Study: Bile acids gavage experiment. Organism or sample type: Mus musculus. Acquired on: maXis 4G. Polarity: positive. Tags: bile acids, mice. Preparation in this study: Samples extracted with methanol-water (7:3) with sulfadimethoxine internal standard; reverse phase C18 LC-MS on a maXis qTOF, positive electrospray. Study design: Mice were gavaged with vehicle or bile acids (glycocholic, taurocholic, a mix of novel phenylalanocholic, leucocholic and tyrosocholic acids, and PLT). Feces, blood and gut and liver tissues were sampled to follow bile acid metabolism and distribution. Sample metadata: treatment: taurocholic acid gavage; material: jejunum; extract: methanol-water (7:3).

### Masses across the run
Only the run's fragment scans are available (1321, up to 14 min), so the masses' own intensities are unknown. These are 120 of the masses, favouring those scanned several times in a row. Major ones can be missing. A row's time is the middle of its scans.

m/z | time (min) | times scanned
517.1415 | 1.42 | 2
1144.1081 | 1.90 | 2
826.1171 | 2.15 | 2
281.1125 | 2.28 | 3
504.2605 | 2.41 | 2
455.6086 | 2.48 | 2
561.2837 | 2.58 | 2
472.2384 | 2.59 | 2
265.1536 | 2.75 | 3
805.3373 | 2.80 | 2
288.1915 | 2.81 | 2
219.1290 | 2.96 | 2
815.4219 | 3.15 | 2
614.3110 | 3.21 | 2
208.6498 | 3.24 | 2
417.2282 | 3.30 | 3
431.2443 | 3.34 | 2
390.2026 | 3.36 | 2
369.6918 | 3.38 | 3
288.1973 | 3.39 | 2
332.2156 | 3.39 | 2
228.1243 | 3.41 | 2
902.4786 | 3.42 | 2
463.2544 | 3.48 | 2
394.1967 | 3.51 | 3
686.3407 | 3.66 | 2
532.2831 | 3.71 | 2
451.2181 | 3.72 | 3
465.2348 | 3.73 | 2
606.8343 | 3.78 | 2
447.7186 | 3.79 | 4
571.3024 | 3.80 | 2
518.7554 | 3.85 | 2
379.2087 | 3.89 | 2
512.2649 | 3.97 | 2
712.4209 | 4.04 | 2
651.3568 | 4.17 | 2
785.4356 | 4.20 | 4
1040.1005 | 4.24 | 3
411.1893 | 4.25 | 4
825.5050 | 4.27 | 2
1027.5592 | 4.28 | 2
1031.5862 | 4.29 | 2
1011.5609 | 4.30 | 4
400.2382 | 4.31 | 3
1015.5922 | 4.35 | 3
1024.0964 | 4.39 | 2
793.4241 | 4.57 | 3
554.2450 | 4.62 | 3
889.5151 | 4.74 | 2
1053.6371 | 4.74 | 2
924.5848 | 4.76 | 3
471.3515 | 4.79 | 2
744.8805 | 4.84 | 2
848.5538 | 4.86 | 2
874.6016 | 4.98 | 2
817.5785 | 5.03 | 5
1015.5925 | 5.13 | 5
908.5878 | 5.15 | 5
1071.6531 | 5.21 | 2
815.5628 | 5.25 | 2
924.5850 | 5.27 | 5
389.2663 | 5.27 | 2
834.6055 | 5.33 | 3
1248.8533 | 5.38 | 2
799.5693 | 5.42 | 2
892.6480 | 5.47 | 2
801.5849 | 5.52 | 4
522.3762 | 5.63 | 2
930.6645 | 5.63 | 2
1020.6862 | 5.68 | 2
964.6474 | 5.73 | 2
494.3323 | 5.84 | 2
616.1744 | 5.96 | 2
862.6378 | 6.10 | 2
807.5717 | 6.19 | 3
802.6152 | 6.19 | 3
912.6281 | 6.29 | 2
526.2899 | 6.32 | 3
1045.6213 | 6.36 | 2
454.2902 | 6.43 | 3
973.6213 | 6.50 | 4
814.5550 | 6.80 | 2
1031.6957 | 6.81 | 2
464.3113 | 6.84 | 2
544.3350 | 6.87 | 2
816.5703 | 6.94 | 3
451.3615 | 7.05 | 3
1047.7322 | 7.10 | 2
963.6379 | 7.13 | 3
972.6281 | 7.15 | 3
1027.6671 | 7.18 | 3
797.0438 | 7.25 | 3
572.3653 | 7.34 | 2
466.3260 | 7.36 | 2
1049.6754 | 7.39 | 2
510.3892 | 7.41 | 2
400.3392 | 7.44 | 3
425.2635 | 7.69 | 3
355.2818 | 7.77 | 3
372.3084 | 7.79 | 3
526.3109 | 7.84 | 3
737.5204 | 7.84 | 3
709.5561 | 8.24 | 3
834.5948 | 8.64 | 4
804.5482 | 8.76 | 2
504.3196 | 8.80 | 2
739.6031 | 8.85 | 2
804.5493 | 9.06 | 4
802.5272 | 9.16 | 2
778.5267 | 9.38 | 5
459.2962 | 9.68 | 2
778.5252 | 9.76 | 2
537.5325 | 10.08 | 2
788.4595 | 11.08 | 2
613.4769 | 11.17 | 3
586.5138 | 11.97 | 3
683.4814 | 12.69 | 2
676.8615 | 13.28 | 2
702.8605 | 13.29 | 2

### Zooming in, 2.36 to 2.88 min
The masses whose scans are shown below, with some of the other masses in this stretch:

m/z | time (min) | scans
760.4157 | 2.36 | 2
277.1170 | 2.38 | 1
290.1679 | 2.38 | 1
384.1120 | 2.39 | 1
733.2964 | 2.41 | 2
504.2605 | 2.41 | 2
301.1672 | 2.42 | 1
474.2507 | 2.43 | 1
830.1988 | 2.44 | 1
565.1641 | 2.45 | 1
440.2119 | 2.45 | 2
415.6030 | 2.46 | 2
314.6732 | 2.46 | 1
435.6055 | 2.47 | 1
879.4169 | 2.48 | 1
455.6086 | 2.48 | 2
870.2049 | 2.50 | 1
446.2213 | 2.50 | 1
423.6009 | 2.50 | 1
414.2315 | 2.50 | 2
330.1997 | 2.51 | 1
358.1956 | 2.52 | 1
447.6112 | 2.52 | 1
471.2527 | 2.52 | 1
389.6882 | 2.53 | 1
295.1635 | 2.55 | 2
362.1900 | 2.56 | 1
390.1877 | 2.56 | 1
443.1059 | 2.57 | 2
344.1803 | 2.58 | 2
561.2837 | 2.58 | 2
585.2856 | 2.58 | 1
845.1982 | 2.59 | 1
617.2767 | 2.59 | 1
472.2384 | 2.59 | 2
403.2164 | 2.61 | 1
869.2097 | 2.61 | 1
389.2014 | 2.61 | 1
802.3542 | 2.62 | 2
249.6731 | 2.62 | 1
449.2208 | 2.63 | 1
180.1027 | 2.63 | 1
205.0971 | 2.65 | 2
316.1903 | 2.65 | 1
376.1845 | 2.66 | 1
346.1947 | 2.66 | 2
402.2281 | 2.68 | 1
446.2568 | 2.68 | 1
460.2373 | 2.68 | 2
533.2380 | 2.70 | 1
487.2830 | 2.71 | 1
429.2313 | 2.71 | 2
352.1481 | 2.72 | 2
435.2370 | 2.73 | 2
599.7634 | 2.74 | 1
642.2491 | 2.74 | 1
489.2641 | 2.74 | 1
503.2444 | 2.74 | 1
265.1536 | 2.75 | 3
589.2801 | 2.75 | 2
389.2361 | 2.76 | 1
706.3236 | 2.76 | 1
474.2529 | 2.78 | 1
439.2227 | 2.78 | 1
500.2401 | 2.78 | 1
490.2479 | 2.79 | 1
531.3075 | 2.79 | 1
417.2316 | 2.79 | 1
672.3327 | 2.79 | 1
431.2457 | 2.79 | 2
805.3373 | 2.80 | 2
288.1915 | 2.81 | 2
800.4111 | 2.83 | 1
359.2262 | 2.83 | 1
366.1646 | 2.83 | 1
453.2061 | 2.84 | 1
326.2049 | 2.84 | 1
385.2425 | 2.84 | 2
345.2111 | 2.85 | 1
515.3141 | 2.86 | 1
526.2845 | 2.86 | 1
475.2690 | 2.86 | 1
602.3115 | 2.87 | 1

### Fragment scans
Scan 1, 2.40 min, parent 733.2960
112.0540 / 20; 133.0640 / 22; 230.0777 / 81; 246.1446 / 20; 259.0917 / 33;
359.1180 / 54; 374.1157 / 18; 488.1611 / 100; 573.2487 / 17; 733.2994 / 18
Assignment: Ion formula probably C28H45N8O15+. Confidence 0.52.

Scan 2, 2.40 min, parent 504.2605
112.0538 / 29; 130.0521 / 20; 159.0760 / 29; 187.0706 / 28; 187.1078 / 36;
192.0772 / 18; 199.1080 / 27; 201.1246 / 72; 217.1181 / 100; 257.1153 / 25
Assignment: Small ions: 159.0760 C6H11N2O3+.

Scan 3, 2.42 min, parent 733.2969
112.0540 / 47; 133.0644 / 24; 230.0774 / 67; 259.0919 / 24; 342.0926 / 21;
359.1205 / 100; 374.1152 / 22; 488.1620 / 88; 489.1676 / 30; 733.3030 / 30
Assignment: Ion formula probably C28H45N8O15+. Confidence 0.52.

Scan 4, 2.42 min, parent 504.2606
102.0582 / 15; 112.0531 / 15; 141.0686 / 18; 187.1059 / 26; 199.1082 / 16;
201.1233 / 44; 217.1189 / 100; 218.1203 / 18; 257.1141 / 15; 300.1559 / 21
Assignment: Ion formula probably C21H38N5O9+. The call may need more than this one scan. Confidence 0.53.

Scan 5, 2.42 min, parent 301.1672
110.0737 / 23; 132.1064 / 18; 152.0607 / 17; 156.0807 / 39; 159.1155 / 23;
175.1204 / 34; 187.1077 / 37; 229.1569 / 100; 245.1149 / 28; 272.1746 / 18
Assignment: Small ions: 156.0807 C11H10N+.

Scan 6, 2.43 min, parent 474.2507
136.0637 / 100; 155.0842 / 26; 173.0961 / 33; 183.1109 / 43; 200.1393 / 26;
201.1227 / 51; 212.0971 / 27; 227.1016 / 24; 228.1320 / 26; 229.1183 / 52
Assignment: Not annotated.

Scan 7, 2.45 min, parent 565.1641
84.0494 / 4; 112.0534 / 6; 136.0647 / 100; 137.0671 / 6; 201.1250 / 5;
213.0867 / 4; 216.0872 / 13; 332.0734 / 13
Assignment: Likely formula C20H25N10O8P ([M+H]+, ion C20H26N10O8P+). Confidence 0.76. Likely class: Purine nucleotides.
Ranked candidates for C20H25N10O8P [M+H]+: dApdA, Nc1ncnc2c1ncn2C1CC(O)C(COP(=O)(O)OC2CC(n3cnc4c(N)ncnc43)OC2CO)O1 (0.23); Nc1ncnc2c1ncn2C1CC(O)C(COP(=O)(O)OCC2OC(n3cnc4c(N)ncnc43)CC2O)O1 (0.10); Nc1ncnc2c1ncn2C1CC(O)C(COP(=O)(O)OC2CC(CO)OC2n2cnc3c(N)ncnc32)O1 (0.05); Cc1cn(C2CC(N=[N+]=[N-])C(COP(=O)(O)OCC3CCC(n4cnc5c(N)ncnc54)O3)O2)c(=O)[nH]c1=O (0.03); something else (0.59)

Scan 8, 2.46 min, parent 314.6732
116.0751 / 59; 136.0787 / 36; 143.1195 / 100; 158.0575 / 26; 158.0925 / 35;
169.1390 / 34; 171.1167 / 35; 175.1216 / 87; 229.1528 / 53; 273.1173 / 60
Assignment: Unassigned.

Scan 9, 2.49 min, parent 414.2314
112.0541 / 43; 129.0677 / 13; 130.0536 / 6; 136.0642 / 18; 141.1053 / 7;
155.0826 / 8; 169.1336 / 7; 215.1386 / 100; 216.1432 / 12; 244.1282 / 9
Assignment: Likely formula C18H31N5O6 ([M+H]+, ion C18H32N5O6+). This scan alone may not settle the call. Confidence 0.72.
Ranked candidates for C18H31N5O6 [M+H]+: CC(NC(=O)C(N)CCC(N)=O)C(=O)N1CCCC1C(=O)NC(C(=O)O)C(C)C (in silico) (0.06); CC(N)C(=O)NC(CCC(N)=O)C(=O)N1CCCC1C(=O)NC(C(=O)O)C(C)C (in silico) (0.04); something else (0.90)

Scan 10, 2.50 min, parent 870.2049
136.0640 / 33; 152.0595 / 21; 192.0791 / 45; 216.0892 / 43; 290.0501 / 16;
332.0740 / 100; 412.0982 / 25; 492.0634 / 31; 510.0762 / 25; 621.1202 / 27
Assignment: Ion formula probably C29H38N13O15P2+. Confidence 0.59. Likely class: Pyrimidine nucleotides.
Ranked candidates for C29H37N13O15P2 [M+H]+: Nc1ccn(C2CC(O)C(COP(=O)(O)OC3CC(n4cnc5c(=O)[nH]c(N)nc54)OC3COP(=O)(O)OC3CC(n4cnc5c(N)ncnc54)OC3CO)O2)c(=O)n1 (0.16); Nc1ccn(C2CC(OP(=O)(O)OCC3OC(n4cnc5c(N)ncnc54)CC3O)C(COP(=O)(O)OC3CC(n4cnc5c(=O)[nH]c(N)nc54)OC3CO)O2)c(=O)n1 (0.13); Nc1ccn(C2CC(OP(=O)(O)OCC3OC(n4cnc5c(=O)[nH]c(N)nc54)CC3OP(=O)(O)OCC3OC(n4cnc5c(N)ncnc54)CC3O)C(CO)O2)c(=O)n1 (0.12); Nc1ccn(C2CC(OP(=O)(O)OCC3OC(n4cnc5c(N)ncnc54)CC3OP(=O)(O)OCC3OC(n4cnc5c(=O)[nH]c(N)nc54)CC3O)C(CO)O2)c(=O)n1 (0.08); Nc1ccn(C2CC(OP(=O)(O)OCC3OC(n4cnc5c(=O)[nH]c(N)nc54)CC3O)C(COP(=O)(O)OC3CC(n4cnc5c(N)ncnc54)OC3CO)O2)c(=O)n1 (0.05); something else (0.46)

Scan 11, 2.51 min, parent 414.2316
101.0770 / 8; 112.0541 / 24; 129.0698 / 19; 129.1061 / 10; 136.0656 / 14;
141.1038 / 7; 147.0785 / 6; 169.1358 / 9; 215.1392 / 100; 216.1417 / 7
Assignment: Likely formula C18H31N5O6 ([M+H]+, ion C18H32N5O6+). This scan alone may not settle the call. Confidence 0.73.
Ranked candidates for C18H31N5O6 [M+H]+: CC(NC(=O)C(N)CCC(N)=O)C(=O)N1CCCC1C(=O)NC(C(=O)O)C(C)C (in silico) (0.06); CC(N)C(=O)NC(CCC(N)=O)C(=O)N1CCCC1C(=O)NC(C(=O)O)C(C)C (in silico) (0.04); something else (0.90)

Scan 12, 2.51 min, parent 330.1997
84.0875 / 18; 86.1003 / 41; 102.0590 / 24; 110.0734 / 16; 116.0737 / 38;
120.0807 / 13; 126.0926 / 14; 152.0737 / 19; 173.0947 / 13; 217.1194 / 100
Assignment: Ion formula probably C15H28N3O5+. This scan alone may not settle the call.

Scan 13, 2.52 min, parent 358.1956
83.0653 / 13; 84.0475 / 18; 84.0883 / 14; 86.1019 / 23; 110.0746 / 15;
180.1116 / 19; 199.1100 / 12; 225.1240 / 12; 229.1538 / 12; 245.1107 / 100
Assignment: Ion formula probably C16H28N3O6+. This scan alone may not settle the call. Some main peaks are unassigned, so the spectrum may be mixed.

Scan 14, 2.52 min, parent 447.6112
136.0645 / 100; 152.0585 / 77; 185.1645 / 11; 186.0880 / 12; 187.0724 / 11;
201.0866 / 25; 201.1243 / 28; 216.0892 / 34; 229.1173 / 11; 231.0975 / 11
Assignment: Not annotated.

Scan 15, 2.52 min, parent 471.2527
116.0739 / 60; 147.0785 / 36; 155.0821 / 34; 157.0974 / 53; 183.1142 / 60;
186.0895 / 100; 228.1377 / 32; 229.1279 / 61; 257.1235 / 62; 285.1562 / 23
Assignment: Small ions: 157.0974 C7H13N2O2+, 155.0821 C7H11N2O2+.

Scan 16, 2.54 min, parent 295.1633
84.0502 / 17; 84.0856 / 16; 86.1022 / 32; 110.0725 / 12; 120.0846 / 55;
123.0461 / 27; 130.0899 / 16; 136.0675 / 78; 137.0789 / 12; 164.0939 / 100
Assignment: Ion formula probably C15H23N2O4+. Some main peaks are unassigned, so the spectrum may be mixed.

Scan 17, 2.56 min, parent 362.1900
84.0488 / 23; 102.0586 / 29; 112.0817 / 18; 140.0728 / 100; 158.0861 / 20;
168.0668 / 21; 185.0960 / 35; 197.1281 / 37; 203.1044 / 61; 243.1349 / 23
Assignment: Ion formula C15H28N3O7+; adduct and structure open. This scan alone may not settle the call. Some main peaks are unassigned, so the spectrum may be mixed.

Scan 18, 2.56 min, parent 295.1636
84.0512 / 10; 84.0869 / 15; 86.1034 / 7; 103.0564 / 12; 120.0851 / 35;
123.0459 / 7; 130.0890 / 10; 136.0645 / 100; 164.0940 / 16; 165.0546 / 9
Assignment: Ion formula C15H23N2O4+; adduct and structure open. This scan alone may not settle the call.

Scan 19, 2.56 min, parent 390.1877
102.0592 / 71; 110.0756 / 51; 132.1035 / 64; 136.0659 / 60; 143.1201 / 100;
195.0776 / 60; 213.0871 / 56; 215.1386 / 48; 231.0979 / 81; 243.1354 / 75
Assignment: No confident match or formula.

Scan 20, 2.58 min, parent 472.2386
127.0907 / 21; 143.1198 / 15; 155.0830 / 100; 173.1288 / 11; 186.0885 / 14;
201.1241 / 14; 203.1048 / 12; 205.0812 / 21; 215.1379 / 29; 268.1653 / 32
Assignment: Small ions: 173.1288 C8H17N2O2+.

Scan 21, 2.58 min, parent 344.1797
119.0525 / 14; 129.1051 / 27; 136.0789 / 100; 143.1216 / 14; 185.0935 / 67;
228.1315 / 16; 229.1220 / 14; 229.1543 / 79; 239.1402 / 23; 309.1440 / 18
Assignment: Ion formula probably C15H26N3O6+. This ion alone may not settle the call.

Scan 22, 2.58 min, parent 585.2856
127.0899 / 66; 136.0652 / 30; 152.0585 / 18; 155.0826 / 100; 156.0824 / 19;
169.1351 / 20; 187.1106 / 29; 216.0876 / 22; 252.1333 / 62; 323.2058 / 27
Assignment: Ion formula probably C25H41N6O10+. This scan alone may not settle the call. Confidence 0.72.
Ranked candidates for C25H40N6O10 [M+H]+: CC(C)C(NC(=O)C1CCCN1C(=O)C1CCCN1C(=O)CN)C(=O)NC(CO)C(=O)NC(CCC(=O)O)C(=O)O (in silico) (0.12); something else (0.88)

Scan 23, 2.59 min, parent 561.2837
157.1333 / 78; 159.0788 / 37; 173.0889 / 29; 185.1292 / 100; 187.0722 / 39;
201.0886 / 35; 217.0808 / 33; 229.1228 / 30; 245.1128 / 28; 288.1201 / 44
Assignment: Unassigned.

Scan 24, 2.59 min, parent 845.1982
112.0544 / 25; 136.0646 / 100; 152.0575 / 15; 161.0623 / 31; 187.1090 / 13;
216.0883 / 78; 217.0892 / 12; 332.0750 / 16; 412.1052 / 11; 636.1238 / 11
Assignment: Ion formula probably C29H39N10O16P2+. Confidence 0.61.
Ranked candidates for C29H38N10O16P2 [M+H]+: CC1C(=O)NC(=O)N2C3CC(OP(=O)(O)OCC4OC(n5ccc(N)nc5=O)CC4O)C(O3)C(OP(=O)(O)OC3CC(n4cnc5c(N)ncnc54)OC3CO)C12 (0.23); Cc1cn(C2CC(OP(=O)(O)OCC3OC(n4cnc5c(N)ncnc54)CC3O)C(COP(=O)(O)OC3CC(n4ccc(N)nc4=O)OC3CO)O2)c(=O)[nH]c1=O (0.06); Cc1cn(C2CC(C(OP(=O)(O)O)C3OC(n4cnc5c(N)ncnc54)CC3O)C(COP(=O)(O)OC3CC(n4ccc(N)nc4=O)OC3CO)O2)c(=O)[nH]c1=O (0.05); something else (0.66)

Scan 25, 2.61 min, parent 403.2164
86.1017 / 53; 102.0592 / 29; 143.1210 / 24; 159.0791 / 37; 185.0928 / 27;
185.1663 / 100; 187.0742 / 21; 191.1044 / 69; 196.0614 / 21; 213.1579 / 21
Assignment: Ion formula probably C17H31N4O7+. This scan alone may not settle the call.

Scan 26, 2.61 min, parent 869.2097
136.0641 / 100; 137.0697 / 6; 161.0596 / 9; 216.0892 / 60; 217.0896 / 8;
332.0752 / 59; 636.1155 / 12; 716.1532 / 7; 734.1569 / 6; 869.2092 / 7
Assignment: Ion formula probably C30H39N12O15P2+. Confidence 0.59. Likely class: Pyrimidine nucleotides.
Ranked candidates for C30H38N12O15P2 [M+H]+: Cc1cn(C2CC(OP(=O)(O)OCC3OC(n4cnc5cnc(N)nc54)CC3OP(=O)(O)OCC3OC(n4cnc5c(N)ncnc54)CC3O)C(CO)O2)c(=O)[nH]c1=O (0.20); Cc1cn(C2CC(O)C(COP(=O)(O)OC3CC(n4cnc5c(=O)[nH]c(N)nc54)OC3COP(=O)(O)OC3CC(n4cnc5c(N)ncnc54)OC3C)O2)c(=O)[nH]c1=O (0.10); Cc1cn(C2CC(OP(=O)(O)OCC3OC(n4cnc5c(N)ncnc54)CC3OP(=O)(O)OCC3OC(n4cnc5c(N)ncnc54)CC3O)C(CO)O2)c(=O)[nH]c1=O (0.10); Cc1cn(C2CC(O)C(COP(=O)(O)OC3CC(n4cnc5c(N)ncnc54)OC3COP(=O)(O)OC3CC(n4cnc5c(N)ncnc54)OC3CO)O2)c(=O)[nH]c1=O (0.09); something else (0.51)

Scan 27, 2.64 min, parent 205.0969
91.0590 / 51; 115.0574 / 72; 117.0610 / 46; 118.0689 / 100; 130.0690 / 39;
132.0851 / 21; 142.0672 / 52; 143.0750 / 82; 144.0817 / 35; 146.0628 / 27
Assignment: Ion formula probably C11H13N2O2+. This scan alone may not settle the call. Some main peaks are unassigned, so the spectrum may be mixed.

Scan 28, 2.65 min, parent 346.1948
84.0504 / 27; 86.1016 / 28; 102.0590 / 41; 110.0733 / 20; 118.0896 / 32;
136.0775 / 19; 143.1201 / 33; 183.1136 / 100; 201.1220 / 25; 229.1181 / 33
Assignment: Likely formula C15H27N3O6 ([M+H]+, ion C15H28N3O6+). Some main peaks are unassigned, so the spectrum may be mixed.

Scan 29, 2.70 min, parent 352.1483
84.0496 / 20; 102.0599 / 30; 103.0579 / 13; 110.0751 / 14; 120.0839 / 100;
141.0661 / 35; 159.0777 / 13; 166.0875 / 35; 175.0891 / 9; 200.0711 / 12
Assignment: Ion formula C16H22N3O6+; adduct and structure open. This scan alone may not settle the call. Some main peaks are unassigned, so the spectrum may be mixed.

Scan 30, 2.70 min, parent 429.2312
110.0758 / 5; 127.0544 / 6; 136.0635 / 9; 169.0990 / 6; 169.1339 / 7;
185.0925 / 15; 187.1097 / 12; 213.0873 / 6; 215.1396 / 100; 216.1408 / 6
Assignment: Likely formula C19H32N4O7 ([M+H]+, ion C19H33N4O7+). Confidence 0.94. Likely class: Polypeptides.
Ranked candidates for C19H32N4O7 [M+H]+: CC(C)C(N)C(=O)NC(CC(=O)O)C(=O)N1CCCC1C(=O)NC(C(=O)O)C(C)C (in silico) (0.16); something else (0.84)

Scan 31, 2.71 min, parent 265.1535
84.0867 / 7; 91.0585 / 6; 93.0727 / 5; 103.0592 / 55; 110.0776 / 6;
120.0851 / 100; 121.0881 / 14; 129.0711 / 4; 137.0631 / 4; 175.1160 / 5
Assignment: Ion formula C14H21N2O3+; adduct and structure open. This scan alone may not settle the call. Some main peaks are unassigned, so the spectrum may be mixed.

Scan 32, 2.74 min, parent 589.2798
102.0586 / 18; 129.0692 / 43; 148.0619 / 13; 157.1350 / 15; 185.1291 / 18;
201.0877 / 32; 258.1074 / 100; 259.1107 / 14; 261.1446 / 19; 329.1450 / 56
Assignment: Likely formula C24H40N6O11 ([M+H]+, ion C24H41N6O11+). Confidence 0.96. Likely class: Carboxylic acids and derivatives.

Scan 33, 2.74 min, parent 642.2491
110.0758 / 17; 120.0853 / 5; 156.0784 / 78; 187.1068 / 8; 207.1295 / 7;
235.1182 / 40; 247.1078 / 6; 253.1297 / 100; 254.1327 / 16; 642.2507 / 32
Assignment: Likely formula C29H35N7O10 ([M+H]+, ion C29H36N7O10+). Confidence 0.96. Likely class: Polypeptides.
Ranked candidates for C29H35N7O10 [M+H]+: O=C(O)CC(NC(=O)C(Cc1ccc(O)cc1)NC(=O)C1CCC(=O)N1)C(=O)N1CCCC1C(=O)NC(Cc1cnc[nH]1)C(=O)O (in silico) (0.22); something else (0.78)

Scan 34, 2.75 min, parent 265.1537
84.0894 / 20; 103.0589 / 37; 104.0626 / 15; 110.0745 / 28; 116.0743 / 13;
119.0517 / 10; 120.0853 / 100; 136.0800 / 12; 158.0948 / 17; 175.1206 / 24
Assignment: Ion formula probably C14H21N2O3+. Some main peaks are unassigned, so the spectrum may be mixed.

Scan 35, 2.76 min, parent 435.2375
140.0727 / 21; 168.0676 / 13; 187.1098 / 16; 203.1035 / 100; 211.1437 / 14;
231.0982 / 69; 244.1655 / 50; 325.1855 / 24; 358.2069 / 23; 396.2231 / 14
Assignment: Likely magnesium adduct ion: MgC15H38N3O8Na+. Confidence 0.59.

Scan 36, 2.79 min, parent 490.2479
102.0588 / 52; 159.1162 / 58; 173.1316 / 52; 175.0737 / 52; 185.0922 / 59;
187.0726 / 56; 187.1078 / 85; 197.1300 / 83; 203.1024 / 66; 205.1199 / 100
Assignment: No confident match or formula.

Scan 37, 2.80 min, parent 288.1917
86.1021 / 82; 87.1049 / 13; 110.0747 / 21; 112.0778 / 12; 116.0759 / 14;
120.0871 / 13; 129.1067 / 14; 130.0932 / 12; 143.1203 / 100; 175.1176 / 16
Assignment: No annotation.

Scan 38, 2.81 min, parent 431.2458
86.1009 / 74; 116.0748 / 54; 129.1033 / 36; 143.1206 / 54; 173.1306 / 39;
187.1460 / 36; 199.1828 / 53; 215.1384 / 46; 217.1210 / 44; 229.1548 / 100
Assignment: No annotation.

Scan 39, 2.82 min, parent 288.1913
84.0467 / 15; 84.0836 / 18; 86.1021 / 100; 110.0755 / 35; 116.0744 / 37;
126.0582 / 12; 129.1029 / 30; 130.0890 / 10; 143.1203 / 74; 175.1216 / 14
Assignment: Small ions: 129.1029 C6H13N2O+.

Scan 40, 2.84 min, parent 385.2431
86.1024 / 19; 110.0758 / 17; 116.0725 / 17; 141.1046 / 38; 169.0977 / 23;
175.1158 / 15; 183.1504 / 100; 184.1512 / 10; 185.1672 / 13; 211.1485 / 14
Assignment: Small ions: 169.0977 C8H13N2O2+.

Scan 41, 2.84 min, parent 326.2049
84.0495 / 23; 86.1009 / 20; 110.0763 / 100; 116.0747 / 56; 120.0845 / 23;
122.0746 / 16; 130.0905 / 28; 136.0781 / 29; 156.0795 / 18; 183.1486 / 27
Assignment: Ion formula probably C16H28N3O4+. The call may need more than this one scan. Some main peaks are unassigned, so the spectrum may be mixed.

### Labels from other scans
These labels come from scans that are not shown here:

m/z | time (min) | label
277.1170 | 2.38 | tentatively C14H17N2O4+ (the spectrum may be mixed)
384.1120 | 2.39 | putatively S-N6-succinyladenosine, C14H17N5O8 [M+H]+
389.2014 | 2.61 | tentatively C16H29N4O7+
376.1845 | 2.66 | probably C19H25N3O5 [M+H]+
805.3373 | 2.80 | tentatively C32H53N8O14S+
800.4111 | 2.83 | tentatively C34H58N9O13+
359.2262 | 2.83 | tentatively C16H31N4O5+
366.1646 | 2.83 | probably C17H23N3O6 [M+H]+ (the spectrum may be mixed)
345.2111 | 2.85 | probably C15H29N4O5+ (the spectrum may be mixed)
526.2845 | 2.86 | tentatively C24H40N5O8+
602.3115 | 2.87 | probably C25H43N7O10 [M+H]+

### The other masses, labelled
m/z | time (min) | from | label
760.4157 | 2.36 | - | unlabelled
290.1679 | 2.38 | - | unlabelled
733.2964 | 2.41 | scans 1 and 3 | tentatively C28H45N8O15+
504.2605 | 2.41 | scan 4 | tentatively C21H38N5O9+
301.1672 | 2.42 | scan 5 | unlabelled
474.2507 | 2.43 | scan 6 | unlabelled
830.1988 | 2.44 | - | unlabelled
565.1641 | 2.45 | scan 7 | probably C20H25N10O8P [M+H]+
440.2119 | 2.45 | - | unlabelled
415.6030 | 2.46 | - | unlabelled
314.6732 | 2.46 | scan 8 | unlabelled
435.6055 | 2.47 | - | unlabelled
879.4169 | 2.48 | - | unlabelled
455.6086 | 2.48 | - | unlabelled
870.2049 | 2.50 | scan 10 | tentatively C29H38N13O15P2+
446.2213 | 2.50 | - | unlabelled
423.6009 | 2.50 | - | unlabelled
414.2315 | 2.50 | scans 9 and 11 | probably C18H31N5O6 [M+H]+
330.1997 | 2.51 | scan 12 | tentatively C15H28N3O5+
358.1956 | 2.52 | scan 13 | tentatively C16H28N3O6+ (the spectrum may be mixed)
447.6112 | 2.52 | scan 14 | unlabelled
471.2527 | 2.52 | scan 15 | unlabelled
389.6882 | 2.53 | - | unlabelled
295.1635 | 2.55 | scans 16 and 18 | tentatively C15H23N2O4+ (the spectrum may be mixed)
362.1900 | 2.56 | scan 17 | probably C15H28N3O7+ (the spectrum may be mixed)
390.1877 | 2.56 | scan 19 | unlabelled
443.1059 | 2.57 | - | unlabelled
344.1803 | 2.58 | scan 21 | tentatively C15H26N3O6+
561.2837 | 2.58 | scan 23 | unlabelled
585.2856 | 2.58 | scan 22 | tentatively C25H41N6O10+
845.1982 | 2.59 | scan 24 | tentatively C29H39N10O16P2+
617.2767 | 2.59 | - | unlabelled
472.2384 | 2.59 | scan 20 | unlabelled
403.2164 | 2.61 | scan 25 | tentatively C17H31N4O7+
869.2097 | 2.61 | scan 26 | tentatively C30H39N12O15P2+
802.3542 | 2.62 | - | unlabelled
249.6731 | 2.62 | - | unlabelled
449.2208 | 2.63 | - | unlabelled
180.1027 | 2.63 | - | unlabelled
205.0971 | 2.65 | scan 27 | tentatively C11H13N2O2+ (the spectrum may be mixed)
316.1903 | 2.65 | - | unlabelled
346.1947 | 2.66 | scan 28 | probably C15H27N3O6 [M+H]+ (the spectrum may be mixed)
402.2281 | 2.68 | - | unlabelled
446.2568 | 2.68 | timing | probably [M+NH4]+ of the molecule that gives 429.2313 (C19H32N4O7)
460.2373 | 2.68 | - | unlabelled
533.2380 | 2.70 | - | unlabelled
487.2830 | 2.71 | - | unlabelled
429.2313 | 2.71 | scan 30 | probably C19H32N4O7 [M+H]+
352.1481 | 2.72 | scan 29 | probably C16H22N3O6+ (the spectrum may be mixed)
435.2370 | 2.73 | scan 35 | probably a magnesium adduct ion
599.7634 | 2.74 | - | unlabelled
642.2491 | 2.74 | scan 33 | probably C29H35N7O10 [M+H]+
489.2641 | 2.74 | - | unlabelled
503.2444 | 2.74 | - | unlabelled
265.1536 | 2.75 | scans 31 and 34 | probably C14H21N2O3+ (the spectrum may be mixed)
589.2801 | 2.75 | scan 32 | probably C24H40N6O11 [M+H]+
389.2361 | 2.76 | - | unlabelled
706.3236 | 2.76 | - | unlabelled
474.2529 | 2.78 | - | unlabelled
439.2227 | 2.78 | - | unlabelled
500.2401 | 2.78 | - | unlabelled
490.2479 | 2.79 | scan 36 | unlabelled
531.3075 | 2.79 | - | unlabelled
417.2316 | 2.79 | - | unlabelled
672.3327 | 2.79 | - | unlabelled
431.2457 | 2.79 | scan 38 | unlabelled
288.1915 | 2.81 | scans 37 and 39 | unlabelled
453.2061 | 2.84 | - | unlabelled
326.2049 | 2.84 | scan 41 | tentatively C16H28N3O4+ (the spectrum may be mixed)
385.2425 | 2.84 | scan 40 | unlabelled
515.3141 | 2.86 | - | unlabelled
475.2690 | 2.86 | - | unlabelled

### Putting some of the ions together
- At 2.71 min, 2 masses probably come from one molecule, C19H32N4O7: 429.2313 [M+H]+ and 446.2568 [M+NH4]+.